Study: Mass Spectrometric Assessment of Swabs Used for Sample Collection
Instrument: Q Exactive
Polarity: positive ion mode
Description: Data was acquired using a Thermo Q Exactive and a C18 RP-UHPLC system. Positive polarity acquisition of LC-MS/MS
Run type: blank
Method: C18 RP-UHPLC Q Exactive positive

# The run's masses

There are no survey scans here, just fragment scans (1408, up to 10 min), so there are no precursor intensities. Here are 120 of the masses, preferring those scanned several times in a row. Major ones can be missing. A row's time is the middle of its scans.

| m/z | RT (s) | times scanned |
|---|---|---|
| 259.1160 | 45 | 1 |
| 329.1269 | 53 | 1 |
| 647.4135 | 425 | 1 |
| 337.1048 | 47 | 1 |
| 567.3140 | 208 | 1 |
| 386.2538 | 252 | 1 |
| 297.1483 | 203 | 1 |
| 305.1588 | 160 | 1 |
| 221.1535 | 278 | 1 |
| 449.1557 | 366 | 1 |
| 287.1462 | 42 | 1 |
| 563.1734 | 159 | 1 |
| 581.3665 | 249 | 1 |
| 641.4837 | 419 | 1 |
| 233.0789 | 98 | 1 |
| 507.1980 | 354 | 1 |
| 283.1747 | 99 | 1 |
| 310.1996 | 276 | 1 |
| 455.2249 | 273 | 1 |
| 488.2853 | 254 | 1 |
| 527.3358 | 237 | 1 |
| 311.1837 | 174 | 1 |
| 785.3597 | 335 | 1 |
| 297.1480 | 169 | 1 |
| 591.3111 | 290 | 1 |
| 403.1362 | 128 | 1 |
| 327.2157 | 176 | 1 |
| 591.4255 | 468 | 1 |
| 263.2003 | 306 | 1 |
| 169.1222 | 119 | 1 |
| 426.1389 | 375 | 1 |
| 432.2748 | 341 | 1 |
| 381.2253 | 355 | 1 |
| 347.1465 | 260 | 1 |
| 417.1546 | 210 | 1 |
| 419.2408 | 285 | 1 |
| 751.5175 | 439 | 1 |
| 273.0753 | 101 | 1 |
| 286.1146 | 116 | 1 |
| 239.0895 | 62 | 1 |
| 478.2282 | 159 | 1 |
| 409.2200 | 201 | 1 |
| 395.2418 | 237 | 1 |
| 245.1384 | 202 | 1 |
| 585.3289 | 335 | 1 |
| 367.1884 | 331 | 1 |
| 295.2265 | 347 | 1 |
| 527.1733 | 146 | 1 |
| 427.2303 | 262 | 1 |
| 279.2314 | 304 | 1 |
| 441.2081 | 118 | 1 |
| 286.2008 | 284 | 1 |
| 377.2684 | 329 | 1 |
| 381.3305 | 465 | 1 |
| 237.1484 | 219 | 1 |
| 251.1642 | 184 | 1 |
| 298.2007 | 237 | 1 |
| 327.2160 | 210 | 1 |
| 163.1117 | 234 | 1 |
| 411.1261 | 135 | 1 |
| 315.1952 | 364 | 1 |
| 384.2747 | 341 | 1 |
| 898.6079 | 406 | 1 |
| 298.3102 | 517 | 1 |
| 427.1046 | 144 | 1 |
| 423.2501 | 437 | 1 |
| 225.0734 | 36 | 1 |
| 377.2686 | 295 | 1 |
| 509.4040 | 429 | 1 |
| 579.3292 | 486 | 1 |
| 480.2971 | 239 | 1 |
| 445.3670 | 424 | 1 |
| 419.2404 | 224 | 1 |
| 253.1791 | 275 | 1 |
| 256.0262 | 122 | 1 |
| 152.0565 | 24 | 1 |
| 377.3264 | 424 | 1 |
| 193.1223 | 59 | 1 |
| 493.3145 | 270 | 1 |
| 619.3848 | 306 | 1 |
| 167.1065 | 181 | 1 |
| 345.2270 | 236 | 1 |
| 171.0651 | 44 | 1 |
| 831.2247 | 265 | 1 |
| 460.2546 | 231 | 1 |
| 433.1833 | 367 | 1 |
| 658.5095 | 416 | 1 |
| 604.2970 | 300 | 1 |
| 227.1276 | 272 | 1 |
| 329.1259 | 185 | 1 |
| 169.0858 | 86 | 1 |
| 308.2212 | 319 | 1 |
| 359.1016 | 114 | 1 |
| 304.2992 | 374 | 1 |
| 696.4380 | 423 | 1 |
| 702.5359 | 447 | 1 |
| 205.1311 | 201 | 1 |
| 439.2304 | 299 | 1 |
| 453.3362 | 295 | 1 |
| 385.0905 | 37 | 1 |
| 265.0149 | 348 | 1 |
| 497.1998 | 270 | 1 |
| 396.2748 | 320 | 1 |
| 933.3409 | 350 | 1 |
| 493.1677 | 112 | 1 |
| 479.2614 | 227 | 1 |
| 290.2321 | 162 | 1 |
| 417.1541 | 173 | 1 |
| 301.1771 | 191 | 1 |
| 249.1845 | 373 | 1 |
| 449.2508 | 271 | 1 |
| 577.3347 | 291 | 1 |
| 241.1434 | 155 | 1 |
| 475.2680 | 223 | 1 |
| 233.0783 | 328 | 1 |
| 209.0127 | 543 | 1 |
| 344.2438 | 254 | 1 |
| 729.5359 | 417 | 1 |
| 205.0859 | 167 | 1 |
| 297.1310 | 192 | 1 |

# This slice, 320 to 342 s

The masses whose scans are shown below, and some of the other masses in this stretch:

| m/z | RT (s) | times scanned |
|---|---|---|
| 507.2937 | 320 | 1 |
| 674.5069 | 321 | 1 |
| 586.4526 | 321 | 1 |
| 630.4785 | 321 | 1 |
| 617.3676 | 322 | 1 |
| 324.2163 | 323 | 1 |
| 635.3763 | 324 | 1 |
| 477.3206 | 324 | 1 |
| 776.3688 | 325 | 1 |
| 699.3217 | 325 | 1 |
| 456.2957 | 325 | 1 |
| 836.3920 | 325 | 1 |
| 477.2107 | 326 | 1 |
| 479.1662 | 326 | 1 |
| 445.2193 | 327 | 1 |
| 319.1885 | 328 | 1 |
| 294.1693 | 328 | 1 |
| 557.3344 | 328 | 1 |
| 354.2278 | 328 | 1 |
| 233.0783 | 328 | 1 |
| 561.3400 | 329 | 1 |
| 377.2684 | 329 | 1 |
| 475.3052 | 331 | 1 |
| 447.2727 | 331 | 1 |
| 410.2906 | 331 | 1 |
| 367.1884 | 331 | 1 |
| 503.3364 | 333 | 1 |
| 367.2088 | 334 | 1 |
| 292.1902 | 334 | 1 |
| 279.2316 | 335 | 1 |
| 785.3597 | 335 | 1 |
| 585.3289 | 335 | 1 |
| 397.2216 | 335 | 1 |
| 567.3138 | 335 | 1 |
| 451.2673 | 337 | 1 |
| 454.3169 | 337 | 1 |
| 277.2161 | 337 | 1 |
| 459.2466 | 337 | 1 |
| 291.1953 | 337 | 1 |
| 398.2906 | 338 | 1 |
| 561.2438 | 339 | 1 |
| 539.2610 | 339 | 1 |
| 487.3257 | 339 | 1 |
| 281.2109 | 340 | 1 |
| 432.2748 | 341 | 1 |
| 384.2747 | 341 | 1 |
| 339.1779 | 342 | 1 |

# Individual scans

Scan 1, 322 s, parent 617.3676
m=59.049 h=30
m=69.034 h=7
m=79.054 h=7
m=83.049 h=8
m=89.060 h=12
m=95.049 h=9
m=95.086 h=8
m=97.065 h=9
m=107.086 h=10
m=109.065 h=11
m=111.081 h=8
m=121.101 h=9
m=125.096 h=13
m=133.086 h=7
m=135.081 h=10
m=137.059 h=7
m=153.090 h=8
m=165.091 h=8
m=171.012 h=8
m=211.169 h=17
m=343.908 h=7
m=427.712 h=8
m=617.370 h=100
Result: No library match. Tentative formulas, best first: C35H53O9+ 0.69. Top candidate: [M+H]+ of C35H52O9. Under C35H53O9+: fragments: 211.169 C13H23O2+, 165.091 C10H13O2+, 153.090 C9H13O2+, 137.059 C8H9O2+, 111.081 C7H11O+, 109.065 C7H9O+, 107.086 C8H11+, 97.065 C6H9O+, 95.086 C7H11+, 95.049 C6H7O+, 83.049 C5H7O+, 79.054 C6H7+, 69.034 C4H5O+, 59.049 C3H7O+.

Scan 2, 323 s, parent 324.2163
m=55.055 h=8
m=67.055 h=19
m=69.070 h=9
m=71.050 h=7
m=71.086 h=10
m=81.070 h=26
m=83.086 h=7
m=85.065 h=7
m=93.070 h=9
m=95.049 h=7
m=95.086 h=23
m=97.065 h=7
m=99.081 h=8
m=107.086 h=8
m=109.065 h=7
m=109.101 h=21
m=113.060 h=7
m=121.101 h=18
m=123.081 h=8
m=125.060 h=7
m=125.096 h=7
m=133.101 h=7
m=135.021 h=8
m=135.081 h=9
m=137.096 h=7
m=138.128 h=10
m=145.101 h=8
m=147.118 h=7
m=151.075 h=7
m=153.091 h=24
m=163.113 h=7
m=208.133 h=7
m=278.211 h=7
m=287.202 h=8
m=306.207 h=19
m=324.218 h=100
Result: The ion is C18H30NO4+. Estimated probability 0.99.
Assigned peaks: 55.055 C4H7+; 67.055 C5H7+; 69.070 C5H9+; 71.050 C4H7O+; 71.086 C5H11+; 81.070 C6H9+; 83.086 C6H11+; 85.065 C5H9O+; 93.070 C7H9+; 95.049 C6H7O+; 95.086 C7H11+; 97.065 C6H9O+; 99.081 C6H11O+; 107.086 C8H11+; 109.065 C7H9O+; 109.101 C8H13+; 113.060 C6H9O2+; 125.060 C7H9O2+; 133.101 C10H13+; 137.096 C9H13O+; 138.128 C9H16N+; 145.101 C11H13+; 151.075 C9H11O2+; 153.091 C9H13O2+; 163.113 C11H15O+; 208.133 C12H18NO2+; 278.211 C17H28NO2+; 306.207 C18H28NO3+; 324.218 C18H30NO4+ precursor

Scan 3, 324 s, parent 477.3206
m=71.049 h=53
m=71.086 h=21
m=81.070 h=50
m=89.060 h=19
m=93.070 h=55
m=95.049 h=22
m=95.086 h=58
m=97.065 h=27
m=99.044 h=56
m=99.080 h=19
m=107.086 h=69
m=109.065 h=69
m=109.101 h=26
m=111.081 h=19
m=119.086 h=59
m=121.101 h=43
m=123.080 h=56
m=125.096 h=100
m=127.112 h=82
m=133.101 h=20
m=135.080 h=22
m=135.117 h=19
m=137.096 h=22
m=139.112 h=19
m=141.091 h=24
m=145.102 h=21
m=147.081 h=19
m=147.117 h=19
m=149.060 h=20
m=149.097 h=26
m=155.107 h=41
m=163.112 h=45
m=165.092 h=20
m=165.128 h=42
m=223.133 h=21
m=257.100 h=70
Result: The ion is C28H45O6+. Estimated probability 0.95.
Assigned peaks: 71.049 C4H7O+; 71.086 C5H11+; 81.070 C6H9+; 93.070 C7H9+; 95.049 C6H7O+; 95.086 C7H11+; 97.065 C6H9O+; 99.044 C5H7O2+; 99.080 C6H11O+; 107.086 C8H11+; 109.065 C7H9O+; 109.101 C8H13+; 111.081 C7H11O+; 119.086 C9H11+; 127.112 C8H15O+; 133.101 C10H13+; 135.117 C10H15+; 137.096 C9H13O+; 139.112 C9H15O+; 141.091 C8H13O2+; 145.102 C11H13+; 147.081 C10H11O+; 147.117 C11H15+; 149.060 C9H9O2+; 149.097 C10H13O+; 155.107 C9H15O2+; 163.112 C11H15O+; 165.092 C10H13O2+; 165.128 C11H17O+; 223.133 C13H19O3+

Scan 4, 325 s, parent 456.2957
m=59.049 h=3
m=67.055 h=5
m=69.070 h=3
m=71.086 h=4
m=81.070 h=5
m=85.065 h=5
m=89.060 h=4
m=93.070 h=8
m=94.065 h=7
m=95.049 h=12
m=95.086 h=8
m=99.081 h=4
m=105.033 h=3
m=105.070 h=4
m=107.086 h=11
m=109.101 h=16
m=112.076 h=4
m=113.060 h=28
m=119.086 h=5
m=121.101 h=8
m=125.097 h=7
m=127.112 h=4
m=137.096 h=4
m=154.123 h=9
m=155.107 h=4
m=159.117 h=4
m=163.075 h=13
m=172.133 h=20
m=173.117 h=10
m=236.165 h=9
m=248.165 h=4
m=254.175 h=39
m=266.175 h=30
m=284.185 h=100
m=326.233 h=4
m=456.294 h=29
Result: Tentative composition C24H42NO7+. Estimated probability 0.59.
Assigned peaks: 67.055 C5H7+; 81.070 C6H9+; 85.065 C5H9O+; 93.070 C7H9+; 94.065 C6H8N+; 95.049 C6H7O+; 95.086 C7H11+; 107.086 C8H11+; 109.101 C8H13+; 112.076 C6H10NO+; 113.060 C6H9O2+; 119.086 C9H11+; 127.112 C8H15O+; 137.096 C9H13O+; 154.123 C9H16NO+; 155.107 C9H15O2+; 159.117 C12H15+; 163.075 C10H11O2+; 172.133 C9H18NO2+; 173.117 C9H17O3+; 236.165 C14H22NO2+; 254.175 C14H24NO3+; 266.175 C15H24NO3+; 284.185 C15H26NO4+; 326.233 C18H32NO4+; 456.294 C24H42NO7+ precursor

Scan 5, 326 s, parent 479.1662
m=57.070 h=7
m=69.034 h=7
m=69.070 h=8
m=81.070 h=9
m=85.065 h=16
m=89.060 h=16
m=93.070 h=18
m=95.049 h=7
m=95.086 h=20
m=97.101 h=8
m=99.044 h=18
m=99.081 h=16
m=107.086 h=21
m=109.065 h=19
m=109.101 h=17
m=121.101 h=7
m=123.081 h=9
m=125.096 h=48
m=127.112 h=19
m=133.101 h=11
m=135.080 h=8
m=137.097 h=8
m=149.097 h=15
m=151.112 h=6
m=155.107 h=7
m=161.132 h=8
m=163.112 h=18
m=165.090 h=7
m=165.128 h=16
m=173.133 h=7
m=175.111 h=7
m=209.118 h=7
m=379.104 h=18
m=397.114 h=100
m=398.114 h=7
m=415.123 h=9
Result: Tentative composition C25H28NaO8+. This ion alone may not settle the call. Estimated probability 0.52.
Assigned peaks: 57.070 C4H9+; 69.034 C4H5O+; 69.070 C5H9+; 81.070 C6H9+; 85.065 C5H9O+; 89.060 C4H9O2+; 93.070 C7H9+; 95.049 C6H7O+; 95.086 C7H11+; 97.101 C7H13+; 99.044 C5H7O2+; 99.081 C6H11O+; 107.086 C8H11+; 109.065 C7H9O+; 109.101 C8H13+; 127.112 C8H15O+; 133.101 C10H13+; 137.097 C9H13O+; 149.097 C10H13O+; 151.112 C10H15O+; 155.107 C9H15O2+; 161.132 C12H17+; 163.112 C11H15O+; 165.090 C10H13O2+; 165.128 C11H17O+; 173.133 C13H17+; 175.111 C12H15O+; 209.118 C12H17O3+

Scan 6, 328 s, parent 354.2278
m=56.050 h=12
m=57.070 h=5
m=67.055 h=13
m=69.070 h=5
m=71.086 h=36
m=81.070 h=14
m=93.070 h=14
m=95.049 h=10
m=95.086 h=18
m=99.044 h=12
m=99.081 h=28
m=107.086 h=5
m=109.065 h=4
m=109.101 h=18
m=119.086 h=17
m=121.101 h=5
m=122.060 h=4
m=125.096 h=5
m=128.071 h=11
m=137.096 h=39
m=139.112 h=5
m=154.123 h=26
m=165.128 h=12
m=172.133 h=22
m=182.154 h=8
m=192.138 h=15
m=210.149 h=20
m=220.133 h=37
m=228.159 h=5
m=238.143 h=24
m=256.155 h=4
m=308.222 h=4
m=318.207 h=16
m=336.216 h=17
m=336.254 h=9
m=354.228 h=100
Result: Tentative composition C19H32NO5+. Estimated probability 0.79.
Assigned peaks: 56.050 C3H6N+; 57.070 C4H9+; 67.055 C5H7+; 69.070 C5H9+; 71.086 C5H11+; 81.070 C6H9+; 93.070 C7H9+; 95.049 C6H7O+; 95.086 C7H11+; 99.044 C5H7O2+; 99.081 C6H11O+; 107.086 C8H11+; 109.065 C7H9O+; 109.101 C8H13+; 119.086 C9H11+; 122.060 C7H8NO+; 128.071 C6H10NO2+; 137.096 C9H13O+; 139.112 C9H15O+; 154.123 C9H16NO+; 165.128 C11H17O+; 172.133 C9H18NO2+; 182.154 C11H20NO+; 192.138 C12H18NO+; 210.149 C12H20NO2+; 220.133 C13H18NO2+; 228.159 C12H22NO3+; 238.143 C13H20NO3+; 256.155 C13H22NO4+; 308.222 C18H30NO3+; 318.207 C19H28NO3+; 336.216 C19H30NO4+; 354.228 C19H32NO5+ precursor

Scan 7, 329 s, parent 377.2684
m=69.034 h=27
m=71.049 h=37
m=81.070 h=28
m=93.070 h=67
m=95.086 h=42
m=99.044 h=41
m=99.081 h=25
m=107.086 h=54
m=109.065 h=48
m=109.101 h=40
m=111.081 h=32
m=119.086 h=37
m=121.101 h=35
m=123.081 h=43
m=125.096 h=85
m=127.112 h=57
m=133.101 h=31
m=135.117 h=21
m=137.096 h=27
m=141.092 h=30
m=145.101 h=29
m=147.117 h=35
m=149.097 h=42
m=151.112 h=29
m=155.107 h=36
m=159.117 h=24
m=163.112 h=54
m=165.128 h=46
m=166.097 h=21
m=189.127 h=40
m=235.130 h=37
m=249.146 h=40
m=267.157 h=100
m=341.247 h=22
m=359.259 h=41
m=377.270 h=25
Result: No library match. No confident formula. Mass differences fit H2O to 359.259, 2 H2O to 341.247. Small ions: 165.128 C11H17O+, 163.112 C11H15O+, 159.117 C12H15+, 155.107 C9H15O2+, 151.112 C10H15O+, 149.097 C10H13O+, 147.117 C11H15+, 145.101 C11H13+, 141.092 C8H13O2+, 137.096 C9H13O+, 135.117 C10H15+, 133.101 C10H13+, 127.112 C8H15O+, 119.086 C9H11+, 111.081 C7H11O+, 109.101 C8H13+, 109.065 C7H9O+, 107.086 C8H11+, 99.081 C6H11O+, 99.044 C5H7O2+, 95.086 C7H11+, 93.070 C7H9+, 81.070 C6H9+, 71.049 C4H7O+, 69.034 C4H5O+.

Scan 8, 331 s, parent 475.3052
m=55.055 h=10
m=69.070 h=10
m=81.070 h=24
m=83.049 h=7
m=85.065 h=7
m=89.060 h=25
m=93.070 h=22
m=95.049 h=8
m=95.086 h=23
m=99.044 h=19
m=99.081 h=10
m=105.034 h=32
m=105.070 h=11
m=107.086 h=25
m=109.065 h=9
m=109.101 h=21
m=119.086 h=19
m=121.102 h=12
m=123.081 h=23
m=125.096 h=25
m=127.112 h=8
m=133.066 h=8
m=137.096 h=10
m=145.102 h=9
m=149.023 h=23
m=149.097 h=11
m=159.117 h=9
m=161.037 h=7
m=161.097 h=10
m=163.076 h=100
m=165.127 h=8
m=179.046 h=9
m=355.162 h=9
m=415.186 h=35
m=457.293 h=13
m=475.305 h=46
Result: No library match. No confident formula. Small ions: 165.127 C11H17O+, 159.117 C12H15+, 149.097 C10H13O+, 145.102 C11H13+, 137.096 C9H13O+, 127.112 C8H15O+, 119.086 C9H11+, 109.101 C8H13+, 109.065 C7H9O+, 107.086 C8H11+, 105.070 C8H9+, 99.081 C6H11O+, 99.044 C5H7O2+, 95.086 C7H11+, 95.049 C6H7O+, 93.070 C7H9+, 89.060 C4H9O2+, 85.065 C5H9O+, 83.049 C5H7O+, 81.070 C6H9+, 69.070 C5H9+, 55.055 C4H7+. Possible markers: 89.060 (polyethylene glycol unit).

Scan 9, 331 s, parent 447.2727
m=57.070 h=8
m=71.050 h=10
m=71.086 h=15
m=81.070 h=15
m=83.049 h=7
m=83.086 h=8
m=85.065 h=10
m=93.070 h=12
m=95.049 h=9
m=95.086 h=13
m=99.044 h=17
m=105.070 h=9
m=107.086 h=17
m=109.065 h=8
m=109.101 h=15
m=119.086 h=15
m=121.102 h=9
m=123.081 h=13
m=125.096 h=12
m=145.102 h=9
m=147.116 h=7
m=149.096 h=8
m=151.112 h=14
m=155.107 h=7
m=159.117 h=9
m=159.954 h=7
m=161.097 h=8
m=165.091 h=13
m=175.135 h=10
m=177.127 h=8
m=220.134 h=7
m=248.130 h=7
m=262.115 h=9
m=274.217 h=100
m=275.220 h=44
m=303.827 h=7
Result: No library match. No confident formula. Small ions: 165.091 C10H13O2+, 159.117 C12H15+, 155.107 C9H15O2+, 151.112 C10H15O+, 149.096 C10H13O+, 119.086 C9H11+, 109.101 C8H13+, 109.065 C7H9O+, 107.086 C8H11+, 105.070 C8H9+, 99.044 C5H7O2+, 95.086 C7H11+, 95.049 C6H7O+, 93.070 C7H9+, 85.065 C5H9O+, 83.086 C6H11+, 83.049 C5H7O+, 81.070 C6H9+, 71.086 C5H11+, 71.050 C4H7O+, 57.070 C4H9+.

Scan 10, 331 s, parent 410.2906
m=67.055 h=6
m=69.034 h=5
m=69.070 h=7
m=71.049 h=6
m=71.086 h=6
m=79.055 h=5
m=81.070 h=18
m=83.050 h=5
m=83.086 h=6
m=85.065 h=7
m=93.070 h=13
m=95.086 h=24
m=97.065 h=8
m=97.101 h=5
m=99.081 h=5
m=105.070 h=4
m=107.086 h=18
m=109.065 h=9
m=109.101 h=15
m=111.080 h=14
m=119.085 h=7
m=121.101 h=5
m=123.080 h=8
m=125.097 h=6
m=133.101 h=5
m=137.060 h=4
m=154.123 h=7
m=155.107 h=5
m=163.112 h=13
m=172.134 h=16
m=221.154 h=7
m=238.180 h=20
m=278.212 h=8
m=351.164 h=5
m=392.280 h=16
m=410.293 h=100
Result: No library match. Tentative formulas, best first: C23H40NO5+ 0.88. Top candidate: [M+H]+ of C23H39NO5. Under C23H40NO5+: fragments: 392.280 C23H38NO4+, 278.212 C17H28NO2+, 238.180 C14H24NO2+, 221.154 C14H21O2+, 172.134 C9H18NO2+, 163.112 C11H15O+, 155.107 C9H15O2+, 154.123 C9H16NO+, 137.060 C8H9O2+, 133.101 C10H13+, 119.085 C9H11+, 111.080 C7H11O+, 109.101 C8H13+, 109.065 C7H9O+, 107.086 C8H11+, 105.070 C8H9+, 99.081 C6H11O+, 97.101 C7H13+, 97.065 C6H9O+, 95.086 C7H11+, 93.070 C7H9+, 85.065 C5H9O+, 83.086 C6H11+, 83.050 C5H7O+, 81.070 C6H9+, 79.055 C6H7+, 71.086 C5H11+, 71.049 C4H7O+, 69.070 C5H9+, 69.034 C4H5O+, 67.055 C5H7+. Mass differences fit H2O to 392.280.

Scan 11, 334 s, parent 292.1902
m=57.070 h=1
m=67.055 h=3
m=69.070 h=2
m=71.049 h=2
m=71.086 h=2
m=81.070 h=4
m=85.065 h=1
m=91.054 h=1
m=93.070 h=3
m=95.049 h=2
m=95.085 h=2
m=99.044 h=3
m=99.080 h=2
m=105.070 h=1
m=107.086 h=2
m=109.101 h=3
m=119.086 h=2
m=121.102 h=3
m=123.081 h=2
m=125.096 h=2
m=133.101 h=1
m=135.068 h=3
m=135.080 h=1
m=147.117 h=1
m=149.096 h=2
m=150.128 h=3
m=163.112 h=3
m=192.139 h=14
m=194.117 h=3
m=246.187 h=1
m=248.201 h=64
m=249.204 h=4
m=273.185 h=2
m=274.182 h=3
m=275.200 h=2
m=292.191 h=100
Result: Tentative composition C17H26NO3+. Estimated probability 0.77.
Assigned peaks: 67.055 C5H7+; 81.070 C6H9+; 93.070 C7H9+; 99.044 C5H7O2+; 109.101 C8H13+; 150.128 C10H16N+; 163.112 C11H15O+; 192.139 C12H18NO+; 194.117 C11H16NO2+; 248.201 C16H26NO+; 292.191 C17H26NO3+ precursor

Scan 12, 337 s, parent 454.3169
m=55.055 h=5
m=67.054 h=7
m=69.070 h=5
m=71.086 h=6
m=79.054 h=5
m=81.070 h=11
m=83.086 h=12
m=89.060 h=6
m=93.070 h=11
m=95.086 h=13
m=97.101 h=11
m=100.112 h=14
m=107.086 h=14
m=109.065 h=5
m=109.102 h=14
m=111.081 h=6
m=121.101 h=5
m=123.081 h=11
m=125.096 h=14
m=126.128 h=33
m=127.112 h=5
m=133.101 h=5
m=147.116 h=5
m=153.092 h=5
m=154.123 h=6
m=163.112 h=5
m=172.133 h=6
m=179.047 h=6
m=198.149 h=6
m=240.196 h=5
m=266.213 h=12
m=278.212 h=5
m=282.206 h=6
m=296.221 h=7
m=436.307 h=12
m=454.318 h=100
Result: Tentative composition C25H44NO6+. Estimated probability 0.77.
Assigned peaks: 55.055 C4H7+; 67.054 C5H7+; 69.070 C5H9+; 71.086 C5H11+; 79.054 C6H7+; 81.070 C6H9+; 83.086 C6H11+; 93.070 C7H9+; 95.086 C7H11+; 97.101 C7H13+; 100.112 C6H14N+; 107.086 C8H11+; 109.065 C7H9O+; 109.102 C8H13+; 111.081 C7H11O+; 126.128 C8H16N+; 127.112 C8H15O+; 133.101 C10H13+; 147.116 C11H15+; 153.092 C9H13O2+; 154.123 C9H16NO+; 163.112 C11H15O+; 172.133 C9H18NO2+; 198.149 C11H20NO2+; 240.196 C14H26NO2+; 278.212 C17H28NO2+; 282.206 C16H28NO3+; 296.221 C17H30NO3+; 436.307 C25H42NO5+; 454.318 C25H44NO6+ precursor

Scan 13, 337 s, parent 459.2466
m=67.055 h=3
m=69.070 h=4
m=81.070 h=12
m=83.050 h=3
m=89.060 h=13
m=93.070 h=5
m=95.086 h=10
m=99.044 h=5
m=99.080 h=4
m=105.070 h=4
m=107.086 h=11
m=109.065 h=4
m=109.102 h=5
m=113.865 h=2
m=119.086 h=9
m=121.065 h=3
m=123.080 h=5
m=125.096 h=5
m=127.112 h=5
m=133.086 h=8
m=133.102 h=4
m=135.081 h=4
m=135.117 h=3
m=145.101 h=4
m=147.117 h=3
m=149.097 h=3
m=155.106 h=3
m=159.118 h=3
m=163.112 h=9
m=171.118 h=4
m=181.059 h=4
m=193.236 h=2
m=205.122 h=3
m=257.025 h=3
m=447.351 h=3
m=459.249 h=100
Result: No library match. Tentative formulas, best first: C23H36N2NaO6+ 0.16. Small ions: 163.112 C11H15O+, 159.118 C12H15+, 149.097 C10H13O+, 147.117 C11H15+, 145.101 C11H13+, 135.117 C10H15+, 133.102 C10H13+, 133.086 C6H13O3+, 127.112 C8H15O+, 121.065 C8H9O+, 119.086 C9H11+, 109.102 C8H13+, 109.065 C7H9O+, 107.086 C8H11+, 105.070 C8H9+, 99.080 C6H11O+, 99.044 C5H7O2+, 95.086 C7H11+, 93.070 C7H9+, 89.060 C4H9O2+, 83.050 C5H7O+, 81.070 C6H9+, 69.070 C5H9+, 67.055 C5H7+. Possible markers: 133.086 (polyethylene glycol unit), 89.060 (polyethylene glycol unit).

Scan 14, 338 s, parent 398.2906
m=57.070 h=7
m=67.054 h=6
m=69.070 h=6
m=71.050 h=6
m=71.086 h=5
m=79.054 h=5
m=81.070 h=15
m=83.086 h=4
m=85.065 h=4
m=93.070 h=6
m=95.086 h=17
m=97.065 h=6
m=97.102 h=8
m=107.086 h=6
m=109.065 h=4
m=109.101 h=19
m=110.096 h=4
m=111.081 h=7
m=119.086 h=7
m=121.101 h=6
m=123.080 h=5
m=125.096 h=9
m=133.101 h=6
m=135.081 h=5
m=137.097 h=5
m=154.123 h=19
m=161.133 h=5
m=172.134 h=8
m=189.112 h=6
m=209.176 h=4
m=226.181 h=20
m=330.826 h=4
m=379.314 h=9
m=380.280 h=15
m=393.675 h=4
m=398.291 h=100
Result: Tentative composition C22H40NO5+. Estimated probability 0.76.
Assigned peaks: 57.070 C4H9+; 67.054 C5H7+; 69.070 C5H9+; 71.050 C4H7O+; 71.086 C5H11+; 79.054 C6H7+; 81.070 C6H9+; 83.086 C6H11+; 85.065 C5H9O+; 93.070 C7H9+; 95.086 C7H11+; 97.065 C6H9O+; 97.102 C7H13+; 107.086 C8H11+; 109.065 C7H9O+; 109.101 C8H13+; 110.096 C7H12N+; 111.081 C7H11O+; 119.086 C9H11+; 133.101 C10H13+; 137.097 C9H13O+; 154.123 C9H16NO+; 161.133 C12H17+; 172.134 C9H18NO2+; 189.112 C9H17O4+; 226.181 C13H24NO2+; 380.280 C22H38NO4+; 398.291 C22H40NO5+ precursor

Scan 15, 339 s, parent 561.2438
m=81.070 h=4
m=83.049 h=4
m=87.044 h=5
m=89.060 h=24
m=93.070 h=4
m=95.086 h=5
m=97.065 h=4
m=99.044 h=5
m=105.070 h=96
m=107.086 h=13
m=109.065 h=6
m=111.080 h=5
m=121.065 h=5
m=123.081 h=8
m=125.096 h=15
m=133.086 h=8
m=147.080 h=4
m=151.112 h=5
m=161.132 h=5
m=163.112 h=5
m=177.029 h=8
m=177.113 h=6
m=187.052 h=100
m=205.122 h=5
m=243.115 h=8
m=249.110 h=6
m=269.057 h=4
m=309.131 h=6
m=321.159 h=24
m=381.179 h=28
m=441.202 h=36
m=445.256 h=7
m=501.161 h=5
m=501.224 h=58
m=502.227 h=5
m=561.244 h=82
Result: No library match. No confident formula. Mass differences fit C2H4O2 to 501.224. Small ions: 163.112 C11H15O+, 161.132 C12H17+, 151.112 C10H15O+, 133.086 C6H13O3+, 121.065 C8H9O+, 111.080 C7H11O+, 109.065 C7H9O+, 107.086 C8H11+, 105.070 C8H9+, 89.060 C4H9O2+. Possible markers: 89.060 (polyethylene glycol unit).

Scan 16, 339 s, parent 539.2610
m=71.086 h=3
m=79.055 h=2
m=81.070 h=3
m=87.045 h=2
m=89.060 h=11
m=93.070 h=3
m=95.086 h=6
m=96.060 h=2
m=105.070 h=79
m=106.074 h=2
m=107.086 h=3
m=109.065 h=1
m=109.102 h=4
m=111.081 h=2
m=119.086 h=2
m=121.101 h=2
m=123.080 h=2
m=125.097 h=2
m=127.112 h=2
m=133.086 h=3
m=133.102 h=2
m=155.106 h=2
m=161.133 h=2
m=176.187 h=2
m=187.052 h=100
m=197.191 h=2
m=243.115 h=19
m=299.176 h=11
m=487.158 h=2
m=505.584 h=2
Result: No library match. Tentative formulas, best first: C24H44O11P+ 0.39; C29H40NaO8+ 0.16. Small ions: 105.070 C8H9+, 95.086 C7H11+, 89.060 C4H9O2+.

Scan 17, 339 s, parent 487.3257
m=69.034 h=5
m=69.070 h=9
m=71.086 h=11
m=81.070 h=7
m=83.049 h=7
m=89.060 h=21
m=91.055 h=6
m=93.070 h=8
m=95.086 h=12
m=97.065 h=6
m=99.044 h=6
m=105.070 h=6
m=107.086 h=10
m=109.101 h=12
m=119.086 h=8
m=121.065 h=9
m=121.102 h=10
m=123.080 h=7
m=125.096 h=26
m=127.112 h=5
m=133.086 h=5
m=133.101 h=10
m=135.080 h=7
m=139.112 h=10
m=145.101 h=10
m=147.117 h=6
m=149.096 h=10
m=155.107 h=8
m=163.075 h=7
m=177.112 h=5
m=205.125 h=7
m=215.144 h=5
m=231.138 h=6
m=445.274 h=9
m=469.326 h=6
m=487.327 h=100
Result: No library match. Tentative formulas, best first: C26H47O8+ 0.78. Top candidate: [M+H]+ of C26H46O8. Under C26H47O8+: assigned ions: 231.138 C15H19O2+, 215.144 C15H19O+, 177.112 C8H17O4+, 163.075 C10H11O2+, 155.107 C9H15O2+, 149.096 C10H13O+, 147.117 C11H15+, 145.101 C11H13+, 139.112 C9H15O+, 133.101 C10H13+, 133.086 C6H13O3+, 127.112 C8H15O+, 121.065 C8H9O+, 119.086 C9H11+, 109.101 C8H13+, 107.086 C8H11+, 105.070 C8H9+, 99.044 C5H7O2+, 97.065 C6H9O+, 95.086 C7H11+, 93.070 C7H9+, 91.055 C7H7+, 89.060 C4H9O2+, 83.049 C5H7O+, 81.070 C6H9+, 71.086 C5H11+, 69.070 C5H9+, 69.034 C4H5O+.

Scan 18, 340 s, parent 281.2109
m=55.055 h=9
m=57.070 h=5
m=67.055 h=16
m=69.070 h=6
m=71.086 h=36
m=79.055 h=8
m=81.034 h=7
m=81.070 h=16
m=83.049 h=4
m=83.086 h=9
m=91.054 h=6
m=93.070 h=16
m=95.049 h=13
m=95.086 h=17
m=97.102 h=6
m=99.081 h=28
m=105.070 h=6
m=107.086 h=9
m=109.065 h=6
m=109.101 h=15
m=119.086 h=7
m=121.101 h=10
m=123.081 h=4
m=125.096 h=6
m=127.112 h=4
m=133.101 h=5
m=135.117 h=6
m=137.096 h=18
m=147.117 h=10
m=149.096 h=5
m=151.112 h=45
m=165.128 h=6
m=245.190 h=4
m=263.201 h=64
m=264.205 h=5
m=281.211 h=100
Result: C17H29O3+; most likely C17H28O3 as [M+H]+. No structure assigned. Estimated probability 0.90.
Candidates for C17H28O3 [M+H]+, with the chance of each: 0.34 5-Pentyl-2-furanoctanoic acid, CCCCCc1ccc(CCCCCCCC(=O)O)o1; 0.66 none of these
Assigned peaks: 55.055 C4H7+; 57.070 C4H9+; 67.055 C5H7+; 69.070 C5H9+; 71.086 C5H11+; 79.055 C6H7+; 81.034 C5H5O+; 81.070 C6H9+; 83.049 C5H7O+; 83.086 C6H11+; 91.054 C7H7+; 93.070 C7H9+; 95.049 C6H7O+; 95.086 C7H11+; 97.102 C7H13+; 99.081 C6H11O+; 105.070 C8H9+; 107.086 C8H11+; 109.065 C7H9O+; 109.101 C8H13+; 119.086 C9H11+; 127.112 C8H15O+; 133.101 C10H13+; 135.117 C10H15+; 137.096 C9H13O+; 147.117 C11H15+; 149.096 C10H13O+; 151.112 C10H15O+; 165.128 C11H17O+; 245.190 C17H25O+; 263.201 C17H27O2+; 281.211 C17H29O3+ precursor

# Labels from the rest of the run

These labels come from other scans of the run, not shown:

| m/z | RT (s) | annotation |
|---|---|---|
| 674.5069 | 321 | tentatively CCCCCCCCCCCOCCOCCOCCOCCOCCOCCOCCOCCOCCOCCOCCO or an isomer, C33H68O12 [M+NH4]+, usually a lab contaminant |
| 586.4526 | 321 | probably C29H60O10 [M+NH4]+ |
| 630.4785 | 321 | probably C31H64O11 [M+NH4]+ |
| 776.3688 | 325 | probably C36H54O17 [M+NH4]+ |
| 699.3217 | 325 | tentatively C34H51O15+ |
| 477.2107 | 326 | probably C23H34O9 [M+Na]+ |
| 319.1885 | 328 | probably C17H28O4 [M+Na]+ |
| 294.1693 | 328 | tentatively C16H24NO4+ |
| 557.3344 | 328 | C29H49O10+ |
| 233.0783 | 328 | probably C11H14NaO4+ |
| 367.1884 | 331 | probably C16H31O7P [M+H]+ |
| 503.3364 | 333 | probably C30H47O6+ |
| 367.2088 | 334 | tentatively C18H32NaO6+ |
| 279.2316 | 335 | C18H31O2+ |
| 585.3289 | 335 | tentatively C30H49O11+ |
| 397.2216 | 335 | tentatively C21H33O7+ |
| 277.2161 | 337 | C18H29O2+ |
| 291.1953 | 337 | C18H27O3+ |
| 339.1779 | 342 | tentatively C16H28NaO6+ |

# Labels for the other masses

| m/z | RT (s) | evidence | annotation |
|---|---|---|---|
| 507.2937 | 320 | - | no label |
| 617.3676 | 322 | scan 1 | no label |
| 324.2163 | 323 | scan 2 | C18H30NO4+ |
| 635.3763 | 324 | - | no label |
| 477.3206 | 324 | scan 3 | C28H45O6+ |
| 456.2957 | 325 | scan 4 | tentatively C24H42NO7+ |
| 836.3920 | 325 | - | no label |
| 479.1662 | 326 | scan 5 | tentatively C25H28NaO8+ |
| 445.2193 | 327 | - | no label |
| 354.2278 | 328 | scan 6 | tentatively C19H32NO5+ |
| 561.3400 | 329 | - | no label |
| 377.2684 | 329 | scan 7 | no label |
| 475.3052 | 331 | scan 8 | no label |
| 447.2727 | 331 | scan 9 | no label |
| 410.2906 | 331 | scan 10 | no label |
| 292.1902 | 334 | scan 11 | tentatively C17H26NO3+ |
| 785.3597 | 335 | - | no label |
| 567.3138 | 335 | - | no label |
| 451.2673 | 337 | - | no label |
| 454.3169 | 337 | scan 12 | tentatively C25H44NO6+ |
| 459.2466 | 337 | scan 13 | no label |
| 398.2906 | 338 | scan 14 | tentatively C22H40NO5+ |
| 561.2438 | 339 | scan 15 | no label |
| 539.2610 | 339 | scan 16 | no label |
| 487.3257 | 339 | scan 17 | no label |
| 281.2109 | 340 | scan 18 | probably C17H28O3 [M+H]+ |
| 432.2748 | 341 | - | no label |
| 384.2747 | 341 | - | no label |